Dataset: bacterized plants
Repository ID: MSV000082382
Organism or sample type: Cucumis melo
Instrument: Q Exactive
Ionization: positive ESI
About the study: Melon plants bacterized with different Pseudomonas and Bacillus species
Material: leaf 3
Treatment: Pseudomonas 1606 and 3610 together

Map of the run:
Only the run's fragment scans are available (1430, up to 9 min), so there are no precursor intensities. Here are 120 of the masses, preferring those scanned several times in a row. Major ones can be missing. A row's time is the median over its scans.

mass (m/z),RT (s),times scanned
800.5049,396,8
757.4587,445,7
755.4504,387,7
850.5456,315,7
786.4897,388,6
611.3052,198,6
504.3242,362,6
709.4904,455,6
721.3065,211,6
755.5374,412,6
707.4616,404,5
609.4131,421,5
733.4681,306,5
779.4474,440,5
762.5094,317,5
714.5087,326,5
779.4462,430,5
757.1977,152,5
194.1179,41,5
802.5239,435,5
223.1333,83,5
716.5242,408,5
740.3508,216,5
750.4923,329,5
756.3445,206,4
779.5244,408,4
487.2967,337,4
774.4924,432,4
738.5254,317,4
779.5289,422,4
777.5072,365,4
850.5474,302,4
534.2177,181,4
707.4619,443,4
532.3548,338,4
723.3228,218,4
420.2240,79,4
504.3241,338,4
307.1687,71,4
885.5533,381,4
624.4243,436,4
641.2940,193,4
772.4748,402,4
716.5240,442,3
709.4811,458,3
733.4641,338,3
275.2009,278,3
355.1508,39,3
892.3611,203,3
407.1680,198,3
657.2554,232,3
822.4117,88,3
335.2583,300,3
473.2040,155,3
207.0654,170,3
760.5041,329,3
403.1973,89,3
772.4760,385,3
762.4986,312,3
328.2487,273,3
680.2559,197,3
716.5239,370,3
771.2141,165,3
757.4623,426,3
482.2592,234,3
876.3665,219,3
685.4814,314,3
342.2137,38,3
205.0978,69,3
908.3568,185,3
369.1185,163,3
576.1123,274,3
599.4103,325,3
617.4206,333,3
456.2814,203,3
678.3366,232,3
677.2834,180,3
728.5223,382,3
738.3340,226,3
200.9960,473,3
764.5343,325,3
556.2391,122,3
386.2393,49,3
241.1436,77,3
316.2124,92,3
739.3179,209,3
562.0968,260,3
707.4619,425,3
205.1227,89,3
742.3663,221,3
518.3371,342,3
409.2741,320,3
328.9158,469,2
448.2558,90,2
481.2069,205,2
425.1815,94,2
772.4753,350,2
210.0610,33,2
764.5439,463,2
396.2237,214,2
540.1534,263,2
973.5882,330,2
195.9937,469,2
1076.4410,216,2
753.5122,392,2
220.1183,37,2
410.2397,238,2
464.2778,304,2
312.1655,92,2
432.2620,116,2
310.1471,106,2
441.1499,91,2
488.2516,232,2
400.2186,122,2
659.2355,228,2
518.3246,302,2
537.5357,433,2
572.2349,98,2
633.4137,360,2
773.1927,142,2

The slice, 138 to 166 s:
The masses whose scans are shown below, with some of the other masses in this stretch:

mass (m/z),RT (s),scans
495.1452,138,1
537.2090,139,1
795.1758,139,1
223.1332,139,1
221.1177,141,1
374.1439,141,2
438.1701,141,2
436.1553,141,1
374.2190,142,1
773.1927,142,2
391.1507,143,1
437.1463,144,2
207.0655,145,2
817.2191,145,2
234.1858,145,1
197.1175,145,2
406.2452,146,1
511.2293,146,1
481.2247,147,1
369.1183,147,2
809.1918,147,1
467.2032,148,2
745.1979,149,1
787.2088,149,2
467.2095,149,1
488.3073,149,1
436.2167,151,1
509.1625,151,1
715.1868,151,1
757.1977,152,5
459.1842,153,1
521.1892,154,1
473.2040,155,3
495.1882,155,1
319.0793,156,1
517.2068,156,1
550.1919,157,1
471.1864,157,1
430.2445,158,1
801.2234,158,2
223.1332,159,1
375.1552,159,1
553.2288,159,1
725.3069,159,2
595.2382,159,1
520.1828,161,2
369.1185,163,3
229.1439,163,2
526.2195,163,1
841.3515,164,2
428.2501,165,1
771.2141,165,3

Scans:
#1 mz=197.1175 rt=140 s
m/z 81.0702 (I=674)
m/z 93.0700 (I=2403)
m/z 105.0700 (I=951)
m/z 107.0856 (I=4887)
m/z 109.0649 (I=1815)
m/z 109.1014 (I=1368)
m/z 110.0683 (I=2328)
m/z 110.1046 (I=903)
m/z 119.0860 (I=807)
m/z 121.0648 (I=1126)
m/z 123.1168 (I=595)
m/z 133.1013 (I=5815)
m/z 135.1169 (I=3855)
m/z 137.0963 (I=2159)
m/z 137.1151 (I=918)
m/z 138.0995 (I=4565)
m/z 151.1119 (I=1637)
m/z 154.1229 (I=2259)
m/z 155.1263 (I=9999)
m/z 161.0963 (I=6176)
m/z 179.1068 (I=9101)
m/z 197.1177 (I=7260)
Likely Loliolide, CC1(C)CC(O)CC2(C)OC(=O)C=C12 (C11H16O3, [M+H]+). Confidence 0.81. Likely class: Benzofurans.
Chance of each structure for C11H16O3 [M+H]+:
  Loliolide, CC1(C)CC(O)CC2(C)OC(=O)C=C12, p=0.81
  other, p=0.19
Peaks:
  197.1177 C11H17O3+ precursor
  179.1068 C11H15O2+
  161.0963 C11H13O+
  151.1119 C10H15O+
  137.0963 C9H13O+
  135.1169 C10H15+
  133.1013 C10H13+
  123.1168 C9H15+
  121.0648 C8H9O+
  119.0860 C9H11+
  109.1014 C8H13+
  109.0649 C7H9O+
  107.0856 C8H11+
  105.0700 C8H9+
  93.0700 C7H9+
  81.0702 C6H9+

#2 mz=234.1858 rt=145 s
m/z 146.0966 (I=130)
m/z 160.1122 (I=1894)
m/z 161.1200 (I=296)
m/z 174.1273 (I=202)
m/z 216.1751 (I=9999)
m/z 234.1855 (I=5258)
Ion C15H24NO+, likely [M+H]+ of C15H23NO; structure open. Confidence 0.99.
Chance of each structure for C15H23NO [M+H]+:
  Cananodine, Cc1ccc2c(n1)CC(C(C)(C)O)CCC2C, p=0.10
  other, p=0.90
Peaks:
  234.1855 C15H24NO+ precursor
  216.1751 C15H22N+
  160.1122 C11H14N+

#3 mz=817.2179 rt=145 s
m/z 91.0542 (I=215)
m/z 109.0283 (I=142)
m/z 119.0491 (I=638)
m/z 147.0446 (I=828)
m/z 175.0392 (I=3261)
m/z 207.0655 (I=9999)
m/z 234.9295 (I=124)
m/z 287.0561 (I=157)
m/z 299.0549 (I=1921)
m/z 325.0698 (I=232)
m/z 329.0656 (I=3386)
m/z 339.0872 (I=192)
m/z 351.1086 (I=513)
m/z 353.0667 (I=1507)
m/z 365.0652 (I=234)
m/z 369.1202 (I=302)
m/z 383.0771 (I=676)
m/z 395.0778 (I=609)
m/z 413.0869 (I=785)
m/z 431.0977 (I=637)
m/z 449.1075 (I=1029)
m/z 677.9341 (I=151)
Tentatively 7-O-(6-sinapoylglucosyl)isoorientin, COc1cc(C=CC(=O)OCC2OC(Oc3cc4oc(-c5ccc(O)c(O)c5)cc(=O)c4c(O)c3C3OC(CO)C(O)C(O)C3O)C(O)C(O)C2O)cc(OC)c1O or a related isomer (C38H40O20, [M+H]+). Confidence 0.53.
Chance of each structure for C38H40O20 [M+H]+:
  7-O-(6-sinapoylglucosyl)isoorientin, COc1cc(C=CC(=O)OCC2OC(Oc3cc4oc(-c5ccc(O)c(O)c5)cc(=O)c4c(O)c3C3OC(CO)C(O)C(O)C3O)C(O)C(O)C2O)cc(OC)c1O, p=0.27
  other, p=0.73
Peaks:
  449.1075 C21H21O11+
  431.0977 C21H19O10+
  413.0869 C21H17O9+
  395.0778 C21H15O8+
  383.0771 C20H15O8+
  353.0667 C19H13O7+
  351.1086 C17H19O8+
  329.0656 C17H13O7+
  299.0549 C16H11O6+
  207.0655 C11H11O4+
  175.0392 C10H7O3+
  147.0446 C9H7O2+
  119.0491 C8H7O+

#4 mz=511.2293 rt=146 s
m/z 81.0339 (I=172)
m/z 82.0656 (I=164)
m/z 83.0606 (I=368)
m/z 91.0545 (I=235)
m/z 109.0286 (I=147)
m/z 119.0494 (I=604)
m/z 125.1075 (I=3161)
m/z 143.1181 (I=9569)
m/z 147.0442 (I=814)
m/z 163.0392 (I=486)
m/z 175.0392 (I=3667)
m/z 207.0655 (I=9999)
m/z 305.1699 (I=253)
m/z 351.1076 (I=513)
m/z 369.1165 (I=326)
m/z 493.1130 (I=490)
Ion C24H35N2O10+, likely [M+H]+ of C24H34N2O10; structure open. Confidence 0.92.
Peaks:
  351.1076 C17H19O8+
  207.0655 C11H11O4+
  175.0392 C10H7O3+
  163.0392 C9H7O3+
  147.0442 C9H7O2+
  143.1181 C7H15N2O+
  125.1075 C7H13N2+
  119.0494 C8H7O+

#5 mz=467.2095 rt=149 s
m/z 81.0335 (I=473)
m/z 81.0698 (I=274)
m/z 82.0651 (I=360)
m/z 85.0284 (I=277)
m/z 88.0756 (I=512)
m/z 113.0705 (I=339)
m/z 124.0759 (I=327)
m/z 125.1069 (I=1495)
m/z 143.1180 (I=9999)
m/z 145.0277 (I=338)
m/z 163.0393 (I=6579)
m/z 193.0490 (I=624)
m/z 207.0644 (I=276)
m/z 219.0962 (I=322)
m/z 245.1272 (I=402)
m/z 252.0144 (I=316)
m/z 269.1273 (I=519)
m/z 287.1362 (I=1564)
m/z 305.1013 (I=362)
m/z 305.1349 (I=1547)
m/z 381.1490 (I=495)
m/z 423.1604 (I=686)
Fragments with one fitting formula: 143.1180 C7H15N2O+, 125.1069 C7H13N2+, 88.0756 C4H10NO+.

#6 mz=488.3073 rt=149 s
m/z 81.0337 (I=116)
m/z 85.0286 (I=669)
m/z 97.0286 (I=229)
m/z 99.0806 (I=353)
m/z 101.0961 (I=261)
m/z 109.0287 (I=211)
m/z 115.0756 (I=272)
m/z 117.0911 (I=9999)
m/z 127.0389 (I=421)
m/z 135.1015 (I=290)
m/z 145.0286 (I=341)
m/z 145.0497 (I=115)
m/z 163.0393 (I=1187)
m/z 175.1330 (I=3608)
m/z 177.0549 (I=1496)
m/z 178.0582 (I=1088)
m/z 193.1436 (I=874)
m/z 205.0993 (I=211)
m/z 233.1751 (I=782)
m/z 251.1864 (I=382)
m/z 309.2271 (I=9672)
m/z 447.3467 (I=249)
Ion C21H46NO11+, likely [M+NH4]+ of C21H42O11; structure open. Confidence 0.98.
Chance of each structure for C21H42O11 [M+NH4]+:
  CC(O)COC(C)COC(C)COC(C)COC(C)COC1OC(CO)C(O)C(O)C1O (in silico), p=0.09
  CC(CO)OCC(C)OCC(C)OCC(C)OCC(C)OC1OC(CO)C(O)C(O)C1O (in silico), p=0.09
  other, p=0.82
Peaks:
  309.2271 C15H33O6+
  233.1751 C12H25O4+
  193.1436 C9H21O4+
  177.0549 C10H9O3+
  175.1330 C9H19O3+
  163.0393 C9H7O3+
  127.0389 C6H7O3+
  117.0911 C6H13O2+
  85.0286 C4H5O2+

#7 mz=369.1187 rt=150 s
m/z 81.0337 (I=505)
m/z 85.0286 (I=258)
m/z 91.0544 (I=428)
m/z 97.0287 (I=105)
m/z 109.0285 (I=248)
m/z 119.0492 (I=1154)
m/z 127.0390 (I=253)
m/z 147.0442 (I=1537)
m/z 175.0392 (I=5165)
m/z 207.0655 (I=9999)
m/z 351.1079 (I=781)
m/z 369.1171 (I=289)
The ion is C17H21O9+. Confidence 1.00.
Peaks:
  369.1171 C17H21O9+ precursor
  351.1079 C17H19O8+
  207.0655 C11H11O4+
  175.0392 C10H7O3+
  147.0442 C9H7O2+
  119.0492 C8H7O+
  91.0544 C7H7+
  81.0337 C5H5O+

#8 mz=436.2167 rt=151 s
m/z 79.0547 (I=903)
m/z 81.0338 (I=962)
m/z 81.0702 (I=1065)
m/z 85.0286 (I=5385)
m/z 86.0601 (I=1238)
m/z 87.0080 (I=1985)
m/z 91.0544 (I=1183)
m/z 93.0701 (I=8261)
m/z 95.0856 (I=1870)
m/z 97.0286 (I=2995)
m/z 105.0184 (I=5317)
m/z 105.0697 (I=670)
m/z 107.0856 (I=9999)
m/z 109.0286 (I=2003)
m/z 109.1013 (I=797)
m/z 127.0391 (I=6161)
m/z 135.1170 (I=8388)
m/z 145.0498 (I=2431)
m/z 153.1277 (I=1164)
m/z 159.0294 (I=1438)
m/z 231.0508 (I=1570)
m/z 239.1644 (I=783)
The ion is C19H34NO10+. Confidence 1.00.
Peaks:
  239.1644 C14H23O3+
  231.0508 C9H11O7+
  159.0294 C6H7O5+
  153.1277 C10H17O+
  145.0498 C6H9O4+
  135.1170 C10H15+
  127.0391 C6H7O3+
  109.1013 C8H13+
  109.0286 C6H5O2+
  107.0856 C8H11+
  105.0697 C8H9+
  105.0184 C3H5O4+
  97.0286 C5H5O2+
  95.0856 C7H11+
  93.0701 C7H9+
  91.0544 C7H7+
  87.0080 C3H3O3+
  85.0286 C4H5O2+
  81.0702 C6H9+
  81.0338 C5H5O+
  79.0547 C6H7+

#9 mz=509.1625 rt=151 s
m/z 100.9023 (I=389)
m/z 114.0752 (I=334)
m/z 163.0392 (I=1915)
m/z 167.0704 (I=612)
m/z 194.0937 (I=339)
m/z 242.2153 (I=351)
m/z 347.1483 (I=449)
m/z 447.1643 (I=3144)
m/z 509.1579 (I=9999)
Formula candidates: C17H34O15P+ 0.10.

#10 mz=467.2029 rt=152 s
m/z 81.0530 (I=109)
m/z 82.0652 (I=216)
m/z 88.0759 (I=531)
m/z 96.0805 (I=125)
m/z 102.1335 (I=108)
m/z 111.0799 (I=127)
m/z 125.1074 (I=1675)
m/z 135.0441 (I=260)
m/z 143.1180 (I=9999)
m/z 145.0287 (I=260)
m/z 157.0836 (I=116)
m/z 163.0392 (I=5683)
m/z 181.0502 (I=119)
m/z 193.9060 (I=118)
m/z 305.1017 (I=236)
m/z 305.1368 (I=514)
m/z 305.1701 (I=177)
Ion formula probably C22H31N2O9+. Confidence 0.68.
Peaks:
  163.0392 C9H7O3+
  143.1180 C7H15N2O+
  125.1074 C7H13N2+
  88.0759 C4H10NO+

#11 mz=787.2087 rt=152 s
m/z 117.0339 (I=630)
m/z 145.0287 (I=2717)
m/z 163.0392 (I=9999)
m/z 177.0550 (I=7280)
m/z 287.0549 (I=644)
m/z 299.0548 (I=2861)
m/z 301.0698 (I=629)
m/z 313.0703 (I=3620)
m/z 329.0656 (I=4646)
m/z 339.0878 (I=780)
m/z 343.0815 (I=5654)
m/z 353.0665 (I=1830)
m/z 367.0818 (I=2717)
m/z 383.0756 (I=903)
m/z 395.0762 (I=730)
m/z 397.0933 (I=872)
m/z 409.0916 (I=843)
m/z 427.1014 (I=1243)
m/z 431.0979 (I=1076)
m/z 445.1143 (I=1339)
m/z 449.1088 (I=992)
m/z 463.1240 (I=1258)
Ion C37H39O19+, likely [M+H]+ of C37H38O19; structure open. Confidence 0.98. Likely class: Flavonoids.
Chance of each structure for C37H38O19 [M+H]+:
  COc1cc(-c2cc(=O)c3c(O)c(C4OC(CO)C(O)C(O)C4OC4OC(COC(=O)C=Cc5ccc(O)c(O)c5)C(O)C(O)C4O)c(O)cc3o2)ccc1O (in silico), p=0.09
  COc1cc2oc(-c3ccc(O)c(O)c3)cc(=O)c2c(O)c1C1OC(CO)C(O)C(O)C1OC1OC(COC(=O)C=Cc2ccc(O)c(O)c2)C(O)C(O)C1O (in silico), p=0.06
  other, p=0.85
Peaks:
  463.1240 C22H23O11+
  449.1088 C21H21O11+
  445.1143 C22H21O10+
  431.0979 C21H19O10+
  427.1014 C22H19O9+
  409.0916 C22H17O8+
  397.0933 C21H17O8+
  395.0762 C21H15O8+
  383.0756 C20H15O8+
  367.0818 C20H15O7+
  353.0665 C19H13O7+
  343.0815 C18H15O7+
  339.0878 C19H15O6+
  329.0656 C17H13O7+
  313.0703 C17H13O6+
  301.0698 C16H13O6+
  299.0548 C16H11O6+
  287.0549 C15H11O6+
  177.0550 C10H9O3+
  163.0392 C9H7O3+
  145.0287 C9H5O2+
  117.0339 C8H5O+

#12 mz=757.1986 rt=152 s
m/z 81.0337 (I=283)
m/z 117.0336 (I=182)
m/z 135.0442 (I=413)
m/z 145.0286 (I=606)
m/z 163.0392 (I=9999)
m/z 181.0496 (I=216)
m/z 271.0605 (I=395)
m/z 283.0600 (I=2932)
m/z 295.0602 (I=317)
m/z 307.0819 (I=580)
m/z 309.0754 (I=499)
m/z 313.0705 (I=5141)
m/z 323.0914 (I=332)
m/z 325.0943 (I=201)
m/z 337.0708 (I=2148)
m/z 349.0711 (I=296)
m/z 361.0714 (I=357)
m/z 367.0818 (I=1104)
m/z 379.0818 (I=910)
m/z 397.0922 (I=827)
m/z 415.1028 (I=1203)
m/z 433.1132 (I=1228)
Tentatively O=C(C=Cc1ccc(O)c(O)c1)OCC1OC(OC2C(c3c(O)cc4oc(-c5ccc(O)cc5)cc(=O)c4c3O)OC(CO)C(O)C2O)C(O)C(O)C1O or a related isomer (C36H36O18, [M+H]+). Confidence 0.53.
Chance of each structure for C36H36O18 [M+H]+:
  O=C(C=Cc1ccc(O)c(O)c1)OCC1OC(OC2C(c3c(O)cc4oc(-c5ccc(O)cc5)cc(=O)c4c3O)OC(CO)C(O)C2O)C(O)C(O)C1O, p=0.23
  Isovitexin 7-O-(6'''-caffeoyl)-glucopyranoside, O=C(C=Cc1ccc(O)c(O)c1)OCC1OC(Oc2cc3oc(-c4ccc(O)cc4)cc(=O)c3c(O)c2C2OC(CO)C(O)C(O)C2O)C(O)C(O)C1O, p=0.08
  other, p=0.69
Peaks:
  433.1132 C21H21O10+
  415.1028 C21H19O9+
  397.0922 C21H17O8+
  379.0818 C21H15O7+
  367.0818 C20H15O7+
  337.0708 C19H13O6+
  313.0705 C17H13O6+
  309.0754 C18H13O5+
  307.0819 C15H15O7+
  283.0600 C16H11O5+
  163.0392 C9H7O3+
  145.0286 C9H5O2+
  135.0442 C8H7O2+

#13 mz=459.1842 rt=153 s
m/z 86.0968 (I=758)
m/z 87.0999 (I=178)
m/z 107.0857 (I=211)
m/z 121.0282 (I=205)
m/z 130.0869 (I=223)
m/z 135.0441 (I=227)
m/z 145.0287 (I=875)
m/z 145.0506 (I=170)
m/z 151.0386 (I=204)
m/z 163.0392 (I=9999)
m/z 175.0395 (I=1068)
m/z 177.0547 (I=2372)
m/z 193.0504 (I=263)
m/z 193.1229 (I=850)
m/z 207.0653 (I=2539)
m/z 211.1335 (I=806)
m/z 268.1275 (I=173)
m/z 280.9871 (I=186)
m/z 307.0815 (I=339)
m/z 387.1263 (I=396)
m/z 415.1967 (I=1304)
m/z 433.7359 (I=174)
Ion formula probably C19H32NaO11+. Another ion of the same compound would help confirm this. Confidence 0.58.
Peaks:
  211.1335 C12H19O3+
  207.0653 C11H11O4+
  193.1229 C12H17O2+
  177.0547 C10H9O3+
  175.0395 C10H7O3+
  163.0392 C9H7O3+
  145.0287 C9H5O2+

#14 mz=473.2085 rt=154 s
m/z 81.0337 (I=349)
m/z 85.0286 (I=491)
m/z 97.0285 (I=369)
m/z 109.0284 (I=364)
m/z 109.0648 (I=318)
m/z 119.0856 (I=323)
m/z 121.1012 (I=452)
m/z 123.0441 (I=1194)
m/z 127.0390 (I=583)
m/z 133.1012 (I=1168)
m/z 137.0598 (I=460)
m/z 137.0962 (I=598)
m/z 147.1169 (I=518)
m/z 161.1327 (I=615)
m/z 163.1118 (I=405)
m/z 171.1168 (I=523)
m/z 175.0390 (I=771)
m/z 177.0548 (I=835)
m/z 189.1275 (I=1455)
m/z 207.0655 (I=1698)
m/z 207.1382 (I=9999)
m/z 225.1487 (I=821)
Formula candidates: C28H29N2O5+ 0.24; C26H34O6P+ 0.22. Fragments with one fitting formula: 171.1168 C13H15+, 161.1327 C12H17+, 147.1169 C11H15+, 137.0962 C9H13O+, 133.1012 C10H13+, 127.0390 C6H7O3+, 123.0441 C7H7O2+.

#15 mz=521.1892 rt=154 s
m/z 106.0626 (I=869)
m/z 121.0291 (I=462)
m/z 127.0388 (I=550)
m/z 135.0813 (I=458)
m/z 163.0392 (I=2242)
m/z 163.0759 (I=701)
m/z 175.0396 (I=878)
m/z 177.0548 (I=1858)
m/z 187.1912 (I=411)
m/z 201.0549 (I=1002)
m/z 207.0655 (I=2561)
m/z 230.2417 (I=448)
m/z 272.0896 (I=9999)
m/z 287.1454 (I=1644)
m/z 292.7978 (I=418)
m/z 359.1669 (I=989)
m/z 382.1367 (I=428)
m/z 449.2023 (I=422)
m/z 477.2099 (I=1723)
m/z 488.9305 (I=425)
The ion is C26H30N2NaO8+. A better scan would help confirm this. Confidence 0.93.
Peaks:
  272.0896 C13H15NNaO4+
  207.0655 C11H11O4+
  201.0549 C12H9O3+
  177.0548 C10H9O3+
  175.0396 C10H7O3+
  163.0759 C10H11O2+
  163.0392 C9H7O3+
  135.0813 C9H11O+
  127.0388 C6H7O3+
  121.0291 C7H5O2+
  106.0626 C5H9NNa+

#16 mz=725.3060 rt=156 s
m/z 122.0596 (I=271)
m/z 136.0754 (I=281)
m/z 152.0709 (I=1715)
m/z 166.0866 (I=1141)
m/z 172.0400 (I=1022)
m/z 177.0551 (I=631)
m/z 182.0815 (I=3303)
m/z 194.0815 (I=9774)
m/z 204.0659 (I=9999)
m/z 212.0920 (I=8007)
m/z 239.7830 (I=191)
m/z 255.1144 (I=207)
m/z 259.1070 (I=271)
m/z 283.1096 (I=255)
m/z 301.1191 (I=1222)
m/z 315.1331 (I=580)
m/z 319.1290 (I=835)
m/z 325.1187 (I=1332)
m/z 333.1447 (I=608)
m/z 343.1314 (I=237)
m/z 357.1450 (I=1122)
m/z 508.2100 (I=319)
Formula candidates: C39H46N2NaO10+ 0.11. Fragments with one fitting formula: 152.0709 C8H10NO2+.

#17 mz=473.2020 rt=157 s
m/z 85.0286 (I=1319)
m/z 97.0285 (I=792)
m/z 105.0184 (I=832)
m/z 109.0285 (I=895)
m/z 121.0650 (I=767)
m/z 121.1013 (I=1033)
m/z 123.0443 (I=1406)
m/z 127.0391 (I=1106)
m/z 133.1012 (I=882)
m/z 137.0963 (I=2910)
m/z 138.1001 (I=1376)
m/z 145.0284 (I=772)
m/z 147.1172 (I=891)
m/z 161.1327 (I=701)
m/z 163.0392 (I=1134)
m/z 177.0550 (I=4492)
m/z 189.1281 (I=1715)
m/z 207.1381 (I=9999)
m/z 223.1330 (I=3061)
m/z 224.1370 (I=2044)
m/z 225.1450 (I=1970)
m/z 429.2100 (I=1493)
Ion C22H33O11+, likely [M+H]+ of C22H32O11; structure open. Confidence 0.88.
Peaks:
  223.1330 C13H19O3+
  207.1381 C13H19O2+
  189.1281 C13H17O+
  177.0550 C10H9O3+
  163.0392 C9H7O3+
  161.1327 C12H17+
  147.1172 C11H15+
  145.0284 C9H5O2+
  137.0963 C9H13O+
  133.1012 C10H13+
  127.0391 C6H7O3+
  123.0443 C7H7O2+
  121.1013 C9H13+
  121.0650 C8H9O+
  109.0285 C6H5O2+
  105.0184 C3H5O4+
  97.0285 C5H5O2+
  85.0286 C4H5O2+

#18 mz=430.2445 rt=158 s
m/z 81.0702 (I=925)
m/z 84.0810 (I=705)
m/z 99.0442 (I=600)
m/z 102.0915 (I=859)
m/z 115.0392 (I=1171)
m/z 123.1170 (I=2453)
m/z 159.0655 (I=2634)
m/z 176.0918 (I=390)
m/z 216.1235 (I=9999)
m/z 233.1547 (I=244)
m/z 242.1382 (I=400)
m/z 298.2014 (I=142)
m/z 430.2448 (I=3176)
The ion is C21H36NO8+. Confidence 0.99.
Peaks:
  430.2448 C21H36NO8+ precursor
  216.1235 C10H18NO4+
  159.0655 C7H11O4+
  123.1170 C9H15+
  115.0392 C5H7O3+
  102.0915 C5H12NO+
  99.0442 C5H7O2+
  84.0810 C5H10N+
  81.0702 C6H9+

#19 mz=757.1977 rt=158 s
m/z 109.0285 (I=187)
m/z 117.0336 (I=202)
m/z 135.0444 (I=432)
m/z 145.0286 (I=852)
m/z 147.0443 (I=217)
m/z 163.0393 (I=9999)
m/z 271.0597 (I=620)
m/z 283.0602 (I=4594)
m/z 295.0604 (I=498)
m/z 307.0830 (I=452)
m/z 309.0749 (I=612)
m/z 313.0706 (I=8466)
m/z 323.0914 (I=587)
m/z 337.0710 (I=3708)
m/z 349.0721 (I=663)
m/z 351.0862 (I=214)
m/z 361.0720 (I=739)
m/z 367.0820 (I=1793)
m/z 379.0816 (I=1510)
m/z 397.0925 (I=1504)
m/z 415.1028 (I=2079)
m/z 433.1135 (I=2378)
Tentatively O=C(C=Cc1ccc(O)c(O)c1)OCC1OC(OC2C(c3c(O)cc4oc(-c5ccc(O)cc5)cc(=O)c4c3O)OC(CO)C(O)C2O)C(O)C(O)C1O or a related isomer (C36H36O18, [M+H]+). Confidence 0.53. Likely class: Flavonoids.
Chance of each structure for C36H36O18 [M+H]+:
  O=C(C=Cc1ccc(O)c(O)c1)OCC1OC(OC2C(c3c(O)cc4oc(-c5ccc(O)cc5)cc(=O)c4c3O)OC(CO)C(O)C2O)C(O)C(O)C1O, p=0.23
  Isovitexin 7-O-(6'''-caffeoyl)-glucopyranoside, O=C(C=Cc1ccc(O)c(O)c1)OCC1OC(Oc2cc3oc(-c4ccc(O)cc4)cc(=O)c3c(O)c2C2OC(CO)C(O)C(O)C2O)C(O)C(O)C1O, p=0.08
  other, p=0.69
Peaks:
  433.1135 C21H21O10+
  415.1028 C21H19O9+
  397.0925 C21H17O8+
  379.0816 C21H15O7+
  367.0820 C20H15O7+
  361.0720 C21H13O6+
  349.0721 C20H13O6+
  337.0710 C19H13O6+
  323.0914 C19H15O5+
  313.0706 C17H13O6+
  309.0749 C18H13O5+
  295.0604 C17H11O5+
  283.0602 C16H11O5+
  271.0597 C15H11O5+
  163.0393 C9H7O3+
  145.0286 C9H5O2+
  135.0444 C8H7O2+

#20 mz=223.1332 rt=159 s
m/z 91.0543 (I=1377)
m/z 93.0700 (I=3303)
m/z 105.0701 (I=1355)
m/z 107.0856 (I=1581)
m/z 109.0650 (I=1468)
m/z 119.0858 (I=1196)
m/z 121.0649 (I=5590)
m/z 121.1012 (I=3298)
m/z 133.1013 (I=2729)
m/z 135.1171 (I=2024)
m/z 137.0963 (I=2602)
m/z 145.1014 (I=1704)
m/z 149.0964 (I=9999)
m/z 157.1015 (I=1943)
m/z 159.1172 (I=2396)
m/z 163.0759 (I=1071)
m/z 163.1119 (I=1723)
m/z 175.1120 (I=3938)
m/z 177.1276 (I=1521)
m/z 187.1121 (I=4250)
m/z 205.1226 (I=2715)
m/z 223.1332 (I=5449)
The ion is C13H19O3+. Confidence 1.00.
Peaks:
  223.1332 C13H19O3+ precursor
  205.1226 C13H17O2+
  187.1121 C13H15O+
  177.1276 C12H17O+
  175.1120 C12H15O+
  163.1119 C11H15O+
  163.0759 C10H11O2+
  159.1172 C12H15+
  157.1015 C12H13+
  149.0964 C10H13O+
  145.1014 C11H13+
  137.0963 C9H13O+
  135.1171 C10H15+
  133.1013 C10H13+
  121.1012 C9H13+
  121.0649 C8H9O+
  119.0858 C9H11+
  109.0650 C7H9O+
  107.0856 C8H11+
  105.0701 C8H9+
  93.0700 C7H9+
  91.0543 C7H7+

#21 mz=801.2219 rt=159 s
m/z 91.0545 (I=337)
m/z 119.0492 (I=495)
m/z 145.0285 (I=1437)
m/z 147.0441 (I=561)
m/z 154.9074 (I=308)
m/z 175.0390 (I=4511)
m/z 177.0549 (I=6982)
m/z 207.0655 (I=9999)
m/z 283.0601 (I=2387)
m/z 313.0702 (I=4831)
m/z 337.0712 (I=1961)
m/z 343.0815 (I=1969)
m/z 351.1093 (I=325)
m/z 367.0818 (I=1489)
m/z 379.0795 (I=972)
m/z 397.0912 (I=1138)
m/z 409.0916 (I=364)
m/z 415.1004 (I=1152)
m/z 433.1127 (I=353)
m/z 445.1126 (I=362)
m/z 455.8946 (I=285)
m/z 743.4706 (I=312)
Tentatively 6'''-O-Sinapoylsaponarin, COc1cc(C=CC(=O)OCC2OC(Oc3cc4oc(-c5ccc(O)cc5)cc(=O)c4c(O)c3C3OC(CO)C(O)C(O)C3O)C(O)C(O)C2O)cc(OC)c1O or a related isomer (C38H40O19, [M+H]+). Confidence 0.52.
Chance of each structure for C38H40O19 [M+H]+:
  6'''-O-Sinapoylsaponarin, COc1cc(C=CC(=O)OCC2OC(Oc3cc4oc(-c5ccc(O)cc5)cc(=O)c4c(O)c3C3OC(CO)C(O)C(O)C3O)C(O)C(O)C2O)cc(OC)c1O, p=0.14
  2''-O-(6-sinapoylglucosyl)isovitexin, COc1cc(C=CC(=O)OCC2OC(OC3C(c4c(O)cc5oc(-c6ccc(O)cc6)cc(=O)c5c4O)OC(CO)C(O)C3O)C(O)C(O)C2O)cc(OC)c1O, p=0.09
  other, p=0.77
Peaks:
  397.0912 C21H17O8+
  367.0818 C20H15O7+
  343.0815 C18H15O7+
  337.0712 C19H13O6+
  313.0702 C17H13O6+
  283.0601 C16H11O5+
  207.0655 C11H11O4+
  177.0549 C10H9O3+
  175.0390 C10H7O3+
  147.0441 C9H7O2+
  145.0285 C9H5O2+
  119.0492 C8H7O+

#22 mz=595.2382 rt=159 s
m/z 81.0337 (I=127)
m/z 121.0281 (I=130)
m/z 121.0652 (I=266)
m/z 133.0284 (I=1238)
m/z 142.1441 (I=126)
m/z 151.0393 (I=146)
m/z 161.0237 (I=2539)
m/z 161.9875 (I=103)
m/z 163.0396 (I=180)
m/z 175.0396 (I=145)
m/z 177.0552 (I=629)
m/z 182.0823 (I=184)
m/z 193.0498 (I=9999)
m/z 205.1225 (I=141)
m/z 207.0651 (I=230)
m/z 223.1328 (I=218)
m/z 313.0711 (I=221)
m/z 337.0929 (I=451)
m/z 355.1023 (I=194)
Ion formula probably C29H39O13+. Confidence 0.77.
Peaks:
  337.0929 C16H17O8+
  193.0498 C10H9O4+
  177.0552 C10H9O3+
  161.0237 C9H5O3+
  133.0284 C8H5O2+

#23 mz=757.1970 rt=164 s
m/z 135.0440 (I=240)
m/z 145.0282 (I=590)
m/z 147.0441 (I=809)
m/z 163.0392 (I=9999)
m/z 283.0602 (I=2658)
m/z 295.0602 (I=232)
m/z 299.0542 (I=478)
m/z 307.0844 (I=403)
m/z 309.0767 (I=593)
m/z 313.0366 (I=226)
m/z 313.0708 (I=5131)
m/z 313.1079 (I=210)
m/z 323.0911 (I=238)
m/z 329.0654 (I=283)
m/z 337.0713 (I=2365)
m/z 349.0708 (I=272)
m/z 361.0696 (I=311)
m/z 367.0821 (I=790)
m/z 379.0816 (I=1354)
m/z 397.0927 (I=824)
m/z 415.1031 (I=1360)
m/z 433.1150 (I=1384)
Tentatively O=C(C=Cc1ccc(O)c(O)c1)OCC1OC(OC2C(c3c(O)cc4oc(-c5ccc(O)cc5)cc(=O)c4c3O)OC(CO)C(O)C2O)C(O)C(O)C1O or a related isomer (C36H36O18, [M+H]+). Confidence 0.53.
Chance of each structure for C36H36O18 [M+H]+:
  O=C(C=Cc1ccc(O)c(O)c1)OCC1OC(OC2C(c3c(O)cc4oc(-c5ccc(O)cc5)cc(=O)c4c3O)OC(CO)C(O)C2O)C(O)C(O)C1O, p=0.23
  Isovitexin 7-O-(6'''-caffeoyl)-glucopyranoside, O=C(C=Cc1ccc(O)c(O)c1)OCC1OC(Oc2cc3oc(-c4ccc(O)cc4)cc(=O)c3c(O)c2C2OC(CO)C(O)C(O)C2O)C(O)C(O)C1O, p=0.08
  other, p=0.69
Peaks:
  433.1150 C21H21O10+
  415.1031 C21H19O9+
  397.0927 C21H17O8+
  379.0816 C21H15O7+
  367.0821 C20H15O7+
  337.0713 C19H13O6+
  313.0708 C17H13O6+
  309.0767 C18H13O5+
  299.0542 C16H11O6+
  283.0602 C16H11O5+
  163.0392 C9H7O3+
  147.0441 C9H7O2+
  145.0282 C9H5O2+

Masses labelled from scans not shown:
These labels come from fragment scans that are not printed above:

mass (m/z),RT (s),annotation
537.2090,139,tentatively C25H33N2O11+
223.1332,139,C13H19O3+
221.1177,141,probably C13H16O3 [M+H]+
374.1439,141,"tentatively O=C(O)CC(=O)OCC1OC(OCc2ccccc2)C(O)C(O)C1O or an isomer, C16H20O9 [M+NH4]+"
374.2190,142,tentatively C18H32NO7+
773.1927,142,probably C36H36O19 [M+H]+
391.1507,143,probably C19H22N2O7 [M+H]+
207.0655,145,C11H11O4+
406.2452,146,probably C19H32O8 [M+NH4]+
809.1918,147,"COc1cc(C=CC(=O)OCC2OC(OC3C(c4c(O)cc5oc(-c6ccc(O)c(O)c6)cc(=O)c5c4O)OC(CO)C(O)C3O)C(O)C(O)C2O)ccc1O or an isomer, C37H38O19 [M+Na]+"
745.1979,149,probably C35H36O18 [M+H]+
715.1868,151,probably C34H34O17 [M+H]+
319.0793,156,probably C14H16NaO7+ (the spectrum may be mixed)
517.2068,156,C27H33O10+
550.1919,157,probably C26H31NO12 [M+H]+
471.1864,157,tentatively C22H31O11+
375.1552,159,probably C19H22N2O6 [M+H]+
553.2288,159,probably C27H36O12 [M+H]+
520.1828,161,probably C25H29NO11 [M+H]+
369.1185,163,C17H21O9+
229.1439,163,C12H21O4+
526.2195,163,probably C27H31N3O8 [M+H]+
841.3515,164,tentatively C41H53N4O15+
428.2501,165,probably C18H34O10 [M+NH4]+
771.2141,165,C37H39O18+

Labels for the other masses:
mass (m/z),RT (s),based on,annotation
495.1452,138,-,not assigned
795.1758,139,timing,probably [M+Na]+ of the molecule that gives 773.1927 (C36H36O19)
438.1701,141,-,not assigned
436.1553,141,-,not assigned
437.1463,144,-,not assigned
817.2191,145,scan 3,"tentatively 7-O-(6-sinapoylglucosyl)isoorientin or an isomer, C38H40O20 [M+H]+"
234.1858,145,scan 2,probably C15H23NO [M+H]+
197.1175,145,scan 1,"likely Loliolide, C11H16O3 [M+H]+"
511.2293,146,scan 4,probably C24H34N2O10 [M+H]+
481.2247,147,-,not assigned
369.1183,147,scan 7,C17H21O9+
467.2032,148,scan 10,tentatively C22H31N2O9+
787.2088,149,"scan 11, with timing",probably [M+H]+ of the molecule that gives 809.1918 (C37H38O19)
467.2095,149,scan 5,not assigned
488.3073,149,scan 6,probably C21H42O11 [M+NH4]+
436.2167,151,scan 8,C19H34NO10+
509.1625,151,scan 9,not assigned
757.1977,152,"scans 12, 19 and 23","tentatively O=C(C=Cc1ccc(O)c(O)c1)OCC1OC(OC2C(c3c(O)cc4oc(-c5ccc(O)cc5)cc(=O)c4c3O)OC(CO)C(O)C2O)C(O)C(O)C1O or an isomer, C36H36O18 [M+H]+"
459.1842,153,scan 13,tentatively C19H32NaO11+
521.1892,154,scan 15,probably C26H30N2NaO8+
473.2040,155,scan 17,probably C22H32O11 [M+H]+
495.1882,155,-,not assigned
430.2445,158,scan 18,C21H36NO8+
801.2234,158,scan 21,"tentatively 6'''-O-Sinapoylsaponarin or an isomer, C38H40O19 [M+H]+"
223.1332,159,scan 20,C13H19O3+
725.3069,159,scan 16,not assigned
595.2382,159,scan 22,tentatively C29H39O13+

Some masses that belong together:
- At 142 s, 2 masses probably come from one molecule, C36H36O19: 773.1927 [M+H]+ and 795.1758 [M+Na]+.
- At 147 s, 2 masses probably come from one molecule, COc1cc(C=CC(=O)OCC2OC(OC3C(c4c(O)cc5oc(-c6ccc(O)c(O)c6)cc(=O)c5c4O)OC(CO)C(O)C3O)C(O)C(O)C2O)ccc1O or an isomer (C37H38O19): 809.1918 [M+Na]+ and 787.2088 [M+H]+.